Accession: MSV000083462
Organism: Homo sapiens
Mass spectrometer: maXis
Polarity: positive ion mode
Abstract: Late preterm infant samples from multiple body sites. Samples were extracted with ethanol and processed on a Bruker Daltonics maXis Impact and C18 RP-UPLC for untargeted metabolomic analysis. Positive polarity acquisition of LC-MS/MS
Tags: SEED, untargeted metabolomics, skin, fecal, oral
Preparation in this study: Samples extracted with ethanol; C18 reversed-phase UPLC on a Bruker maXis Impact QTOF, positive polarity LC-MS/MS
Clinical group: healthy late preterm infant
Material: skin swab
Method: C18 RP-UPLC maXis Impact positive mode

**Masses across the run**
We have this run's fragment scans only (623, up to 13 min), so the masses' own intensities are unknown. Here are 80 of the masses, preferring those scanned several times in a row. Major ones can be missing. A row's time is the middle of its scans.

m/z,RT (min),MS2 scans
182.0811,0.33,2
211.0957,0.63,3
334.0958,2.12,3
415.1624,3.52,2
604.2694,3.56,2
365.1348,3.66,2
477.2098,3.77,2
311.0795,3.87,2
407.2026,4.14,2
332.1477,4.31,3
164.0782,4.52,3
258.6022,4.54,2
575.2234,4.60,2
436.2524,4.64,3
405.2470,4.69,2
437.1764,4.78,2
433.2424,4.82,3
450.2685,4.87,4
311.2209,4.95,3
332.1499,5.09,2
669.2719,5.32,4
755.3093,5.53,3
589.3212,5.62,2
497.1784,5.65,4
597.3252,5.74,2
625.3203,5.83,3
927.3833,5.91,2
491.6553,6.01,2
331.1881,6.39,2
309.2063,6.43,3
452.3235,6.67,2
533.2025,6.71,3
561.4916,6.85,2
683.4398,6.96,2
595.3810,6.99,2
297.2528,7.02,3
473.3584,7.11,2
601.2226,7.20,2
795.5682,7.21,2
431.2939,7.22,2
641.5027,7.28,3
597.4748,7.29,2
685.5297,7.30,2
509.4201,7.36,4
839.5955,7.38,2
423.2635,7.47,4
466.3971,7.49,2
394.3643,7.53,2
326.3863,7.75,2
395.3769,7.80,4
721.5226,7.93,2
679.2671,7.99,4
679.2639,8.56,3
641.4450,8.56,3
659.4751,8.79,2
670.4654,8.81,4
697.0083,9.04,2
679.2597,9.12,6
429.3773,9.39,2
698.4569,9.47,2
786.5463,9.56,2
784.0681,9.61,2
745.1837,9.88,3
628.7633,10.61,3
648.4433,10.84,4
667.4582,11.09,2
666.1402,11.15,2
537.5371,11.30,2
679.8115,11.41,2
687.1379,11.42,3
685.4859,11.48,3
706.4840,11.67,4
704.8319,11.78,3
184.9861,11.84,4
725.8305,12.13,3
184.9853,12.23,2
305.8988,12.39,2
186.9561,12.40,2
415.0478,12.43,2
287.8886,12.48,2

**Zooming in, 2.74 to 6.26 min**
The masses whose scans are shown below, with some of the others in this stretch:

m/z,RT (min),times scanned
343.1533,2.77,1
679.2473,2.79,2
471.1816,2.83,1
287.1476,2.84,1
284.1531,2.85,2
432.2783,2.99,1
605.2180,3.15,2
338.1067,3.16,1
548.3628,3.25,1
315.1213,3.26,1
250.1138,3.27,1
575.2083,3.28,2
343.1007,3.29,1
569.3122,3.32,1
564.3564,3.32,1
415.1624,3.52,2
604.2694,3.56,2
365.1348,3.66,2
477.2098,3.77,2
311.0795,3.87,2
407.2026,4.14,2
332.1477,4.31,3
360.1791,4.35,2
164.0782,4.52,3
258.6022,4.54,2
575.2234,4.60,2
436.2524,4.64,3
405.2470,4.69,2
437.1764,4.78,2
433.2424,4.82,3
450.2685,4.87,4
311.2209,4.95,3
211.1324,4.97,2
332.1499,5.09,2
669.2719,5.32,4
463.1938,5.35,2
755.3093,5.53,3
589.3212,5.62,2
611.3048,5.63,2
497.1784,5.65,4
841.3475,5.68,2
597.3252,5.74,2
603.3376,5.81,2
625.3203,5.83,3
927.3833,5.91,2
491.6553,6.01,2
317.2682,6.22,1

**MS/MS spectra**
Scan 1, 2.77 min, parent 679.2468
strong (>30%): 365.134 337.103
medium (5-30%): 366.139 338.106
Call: Ranked ion formulas (unconfirmed): C29H43O18+, score 0.41.

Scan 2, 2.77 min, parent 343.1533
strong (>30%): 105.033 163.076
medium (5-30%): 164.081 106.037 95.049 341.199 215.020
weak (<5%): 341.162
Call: [M+H]+ of C20H22O5; best candidate, uncertain: Di(propylene glycol) dibenzoate, CC(COCC(C)OC(=O)c1ccccc1)OC(=O)c1ccccc1.
Possible structures for C20H22O5 [M+H]+ (probability):
  Di(propylene glycol) dibenzoate, CC(COCC(C)OC(=O)c1ccccc1)OC(=O)c1ccccc1: 60%
  2-(2-benzoyloxypropoxy)propyl benzoate, CC(COC(=O)c1ccccc1)OCC(C)OC(=O)c1ccccc1: 11%
  3-(3-benzoyloxypropoxy)propyl benzoate, O=C(OCCCOCCCOC(=O)c1ccccc1)c1ccccc1: 10%
  2-(1-benzoyloxypropan-2-yloxy)propyl benzoate, CC(COC(=O)c1ccccc1)OC(C)COC(=O)c1ccccc1: 9%
  not listed: 10%
Annotated peaks:
  95.049 C6H7O+
  105.033 C7H5O+
  163.076 C10H11O2+ loss of C10H12O3

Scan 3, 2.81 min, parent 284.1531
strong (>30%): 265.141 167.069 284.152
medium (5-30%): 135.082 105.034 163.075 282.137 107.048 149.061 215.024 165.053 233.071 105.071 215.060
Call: Ion formula probably C13H24NaO5+. What was isolated is the M+1 isotope of that ion.

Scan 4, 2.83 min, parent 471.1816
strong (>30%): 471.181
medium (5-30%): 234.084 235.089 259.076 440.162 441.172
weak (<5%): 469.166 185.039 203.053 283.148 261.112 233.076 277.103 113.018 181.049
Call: C20H32NaO11+; most likely C20H32O11 as [M+Na]+. No structure assigned.

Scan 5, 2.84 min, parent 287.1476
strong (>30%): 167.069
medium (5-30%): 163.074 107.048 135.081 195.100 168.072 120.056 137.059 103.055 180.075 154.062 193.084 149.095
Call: [M+H]+ of C14H22O6; best candidate, uncertain: COc1cc(CCCO)cc(OC)c1OC(CO)CO.
Possible structures for C14H22O6 [M+H]+ (probability):
  COc1cc(CCCO)cc(OC)c1OC(CO)CO: 65%
  not listed: 35%
Annotated peaks:
  103.055 C8H7+
  107.048 C7H7O+ loss of C7H16O5
  135.081 C9H11O+ loss of C5H12O5
  137.059 C8H9O2+ loss of C6H14O4
  149.095 C10H13O+ loss of C4H10O5
  167.069 C9H11O3+ loss of C5H12O3

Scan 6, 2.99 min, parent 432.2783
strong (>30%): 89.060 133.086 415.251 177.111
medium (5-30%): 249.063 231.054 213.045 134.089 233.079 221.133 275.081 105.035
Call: [M+NH4]+ of C18H38O10, probably Nonaethylene glycol, OCCOCCOCCOCCOCCOCCOCCOCCOCCO.
Possible structures for C18H38O10 [M+NH4]+ (probability):
  Nonaethylene glycol, OCCOCCOCCOCCOCCOCCOCCOCCOCCO: 84%
  not listed: 16%
Annotated peaks:
  89.060 C4H9O2+
  105.035 C7H5O+
  133.086 C6H13O3+
  177.111 C8H17O4+
  221.133 C17H17+
  415.251 C18H39O10+ loss of NH3

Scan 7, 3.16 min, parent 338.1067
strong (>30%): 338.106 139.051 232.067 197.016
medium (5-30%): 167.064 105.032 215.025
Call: Ion formula probably C18H18NaO5+. What was isolated is the M+1 isotope of that ion.

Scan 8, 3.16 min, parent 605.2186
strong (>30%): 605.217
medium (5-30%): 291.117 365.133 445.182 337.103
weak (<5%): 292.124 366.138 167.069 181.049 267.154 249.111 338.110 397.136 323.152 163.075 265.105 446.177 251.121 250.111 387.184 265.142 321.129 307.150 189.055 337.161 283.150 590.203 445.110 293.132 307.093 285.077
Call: Likely Lyoniresinol 9'-glucoside, COc1cc(C2c3c(cc(OC)c(O)c3OC)CC(CO)C2COC2OC(CO)C(O)C(O)C2O)cc(OC)c1O or a close isomer (C28H38O13, [M+Na]+).
Annotated peaks:
  167.069 C7H12NaO3+
  189.055 C11H9O3+
  307.093 C17H16NaO4+
  323.152 C17H23O6+
  337.103 C18H18NaO5+
  445.110 C20H22NaO10+ loss of C8H16O3
  605.217 C28H38NaO13+ precursor

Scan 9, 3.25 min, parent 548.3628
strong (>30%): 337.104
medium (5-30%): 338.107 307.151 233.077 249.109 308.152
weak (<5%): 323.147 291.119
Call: Ion formula probably C24H54NO12+. This scan alone may not settle the call. Much of the strong signal is not assigned to this ion.

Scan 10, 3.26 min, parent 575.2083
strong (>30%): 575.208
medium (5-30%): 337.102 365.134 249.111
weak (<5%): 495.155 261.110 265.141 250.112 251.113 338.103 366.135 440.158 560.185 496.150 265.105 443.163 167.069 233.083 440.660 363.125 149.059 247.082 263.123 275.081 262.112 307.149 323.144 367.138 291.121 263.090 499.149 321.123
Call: Likely Lyoniside, COc1cc(C2c3c(cc(OC)c(O)c3OC)CC(CO)C2COC2OCC(O)C(O)C2O)cc(OC)c1O or a close isomer (C27H36O12, [M+Na]+).
Possible structures for C27H36O12 [M+Na]+ (probability):
  Lyoniside, COc1cc(C2c3c(cc(OC)c(O)c3OC)CC(CO)C2COC2OCC(O)C(O)C2O)cc(OC)c1O: 42%
  not listed: 58%
Annotated peaks:
  233.083 C13H13O4+
  263.123 C13H20NaO4+
  337.102 C18H18NaO5+
  365.134 C20H22NaO5+
  495.155 C23H27O12+ loss of C4H9Na
  575.208 C27H36NaO12+ precursor

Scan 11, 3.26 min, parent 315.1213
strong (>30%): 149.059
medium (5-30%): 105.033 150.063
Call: [M+H]+ of C18H18O5, probably Diethylene glycol dibenzoate, O=C(OCCOCCOC(=O)c1ccccc1)c1ccccc1. This scan alone may not settle the call.
Possible structures for C18H18O5 [M+H]+ (probability):
  Diethylene glycol dibenzoate, O=C(OCCOCCOC(=O)c1ccccc1)c1ccccc1: 81%
  not listed: 19%
Annotated peaks:
  105.033 C7H5O+ benzoyl
  149.059 C9H9O2+ loss of C9H10O3

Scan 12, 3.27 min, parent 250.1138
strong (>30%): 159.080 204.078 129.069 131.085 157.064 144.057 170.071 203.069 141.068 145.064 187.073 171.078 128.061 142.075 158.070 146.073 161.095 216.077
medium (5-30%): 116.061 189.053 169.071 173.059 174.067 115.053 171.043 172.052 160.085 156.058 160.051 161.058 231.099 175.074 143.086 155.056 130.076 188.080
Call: Ion formula probably C14H17O4+. What was isolated is the M+1 isotope of that ion.

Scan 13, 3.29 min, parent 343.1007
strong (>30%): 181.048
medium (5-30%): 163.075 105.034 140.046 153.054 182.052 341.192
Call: Tentatively COc1cc(C(=O)OCC2OC(O)C(O)C(O)C2O)cc(OC)c1O or a related isomer (C15H20O10, [M+H-H2O]+).
Possible structures for C15H20O10 [M+H-H2O]+ (probability):
  COc1cc(C(=O)OCC2OC(O)C(O)C(O)C2O)cc(OC)c1O: 42%
  Benzoic acid + 1O, 2MeO, O-Hex, COc1cc(C(=O)OC2OC(CO)C(O)C(O)C2O)cc(OC)c1O: 8%
  COc1cc(C(=O)OC2C(O)OC(CO)C(O)C2O)cc(OC)c1O: 3%
  COc1cc(C(=O)OC2C(O)C(O)OC(CO)C2O)cc(OC)c1O (in silico): 3%
  not listed: 44%
Annotated peaks:
  105.034 C7H5O+
  153.054 C8H9O3+ loss of C7H10O6
  163.075 C10H11O2+ loss of C5H8O7
  181.048 C9H9O4+ loss of C6H10O5

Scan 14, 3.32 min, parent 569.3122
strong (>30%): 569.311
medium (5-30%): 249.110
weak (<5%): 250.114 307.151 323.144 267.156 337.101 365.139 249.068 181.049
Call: [M+Na]+ of C24H50O13, probably dodecaethylene glycol, OCCOCCOCCOCCOCCOCCOCCOCCOCCOCCOCCOCCO. This ion alone may not settle the call.
Annotated peaks:
  337.101 C9H21O13+
  365.139 C13H26NaO10+
  569.311 C24H50NaO13+ precursor

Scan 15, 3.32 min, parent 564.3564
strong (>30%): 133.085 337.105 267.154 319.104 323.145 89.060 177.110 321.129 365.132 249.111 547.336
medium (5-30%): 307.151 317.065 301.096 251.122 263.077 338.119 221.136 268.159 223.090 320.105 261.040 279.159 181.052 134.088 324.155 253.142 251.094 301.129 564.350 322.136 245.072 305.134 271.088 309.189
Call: Appears at about the same time as scan 14, and together they fit one molecule, C24H50O13, as [M+Na]+ there and [M+NH4]+ here. [M+NH4]+ of C24H50O13, probably dodecaethylene glycol, OCCOCCOCCOCCOCCOCCOCCOCCOCCOCCOCCOCCO.

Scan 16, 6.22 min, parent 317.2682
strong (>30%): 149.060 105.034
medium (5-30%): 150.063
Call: C18H37O4+; most likely C18H36O4 as [M+H]+. No structure assigned.

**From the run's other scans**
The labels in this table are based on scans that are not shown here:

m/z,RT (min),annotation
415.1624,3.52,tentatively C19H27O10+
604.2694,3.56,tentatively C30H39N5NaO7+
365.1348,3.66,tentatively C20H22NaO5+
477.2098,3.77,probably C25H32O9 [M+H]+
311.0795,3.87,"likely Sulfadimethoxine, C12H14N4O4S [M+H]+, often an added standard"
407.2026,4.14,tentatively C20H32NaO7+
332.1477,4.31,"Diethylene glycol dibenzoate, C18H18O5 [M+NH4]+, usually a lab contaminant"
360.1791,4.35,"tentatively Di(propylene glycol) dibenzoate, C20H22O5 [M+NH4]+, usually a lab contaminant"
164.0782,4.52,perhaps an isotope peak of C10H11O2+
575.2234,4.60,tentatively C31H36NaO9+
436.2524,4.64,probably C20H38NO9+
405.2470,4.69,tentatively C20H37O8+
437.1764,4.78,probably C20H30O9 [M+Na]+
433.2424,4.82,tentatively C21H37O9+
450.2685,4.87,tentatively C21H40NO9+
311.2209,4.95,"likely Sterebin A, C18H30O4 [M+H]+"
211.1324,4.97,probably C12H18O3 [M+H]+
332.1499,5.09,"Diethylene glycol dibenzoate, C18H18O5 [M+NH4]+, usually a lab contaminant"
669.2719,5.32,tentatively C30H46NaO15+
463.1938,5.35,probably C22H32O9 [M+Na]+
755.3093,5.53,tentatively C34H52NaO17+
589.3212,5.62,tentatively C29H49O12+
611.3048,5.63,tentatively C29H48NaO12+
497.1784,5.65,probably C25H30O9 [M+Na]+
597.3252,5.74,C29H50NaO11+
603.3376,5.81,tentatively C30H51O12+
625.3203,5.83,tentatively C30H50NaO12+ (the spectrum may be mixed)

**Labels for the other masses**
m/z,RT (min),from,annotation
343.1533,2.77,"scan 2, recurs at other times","tentatively Di(propylene glycol) dibenzoate, C20H22O5 [M+H]+, usually a lab contaminant (perhaps background, or a peak's tail)"
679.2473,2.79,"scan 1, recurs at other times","no label (perhaps background, or a peak's tail)"
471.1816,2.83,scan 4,probably C20H32O11 [M+Na]+
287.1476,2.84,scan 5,"tentatively COc1cc(CCCO)cc(OC)c1OC(CO)CO, C14H22O6 [M+H]+"
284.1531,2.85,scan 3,perhaps an isotope peak of C13H24NaO5+
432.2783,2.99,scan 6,"likely Nonaethylene glycol, C18H38O10 [M+NH4]+, usually a lab contaminant"
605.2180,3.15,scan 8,"likely Lyoniresinol 9'-glucoside or an isomer, C28H38O13 [M+Na]+"
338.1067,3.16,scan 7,perhaps an isotope peak of C18H18NaO5+
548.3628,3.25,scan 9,tentatively C24H54NO12+ (the spectrum may be mixed)
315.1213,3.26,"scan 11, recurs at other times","likely Diethylene glycol dibenzoate, C18H18O5 [M+H]+, usually a lab contaminant (perhaps background, or a peak's tail)"
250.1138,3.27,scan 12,perhaps an isotope peak of C14H17O4+
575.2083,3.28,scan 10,"likely Lyoniside or an isomer, C27H36O12 [M+Na]+"
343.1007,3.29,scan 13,"tentatively COc1cc(C(=O)OCC2OC(O)C(O)C(O)C2O)cc(OC)c1O or an isomer, C15H20O10 [M+H-H2O]+"
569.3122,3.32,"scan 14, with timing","probably [M+Na]+ of the molecule that gives 564.3564 (likely dodecaethylene glycol), usually a lab contaminant"
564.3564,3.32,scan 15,"likely dodecaethylene glycol, C24H50O13 [M+NH4]+, usually a lab contaminant"
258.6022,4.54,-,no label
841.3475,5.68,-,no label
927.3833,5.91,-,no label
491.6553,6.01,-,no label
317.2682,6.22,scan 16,probably C18H36O4 [M+H]+

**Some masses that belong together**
- At 3.32 min, 2 masses probably come from one molecule, likely dodecaethylene glycol (C24H50O13), usually a lab contaminant: 564.3564 [M+NH4]+ and 569.3122 [M+Na]+.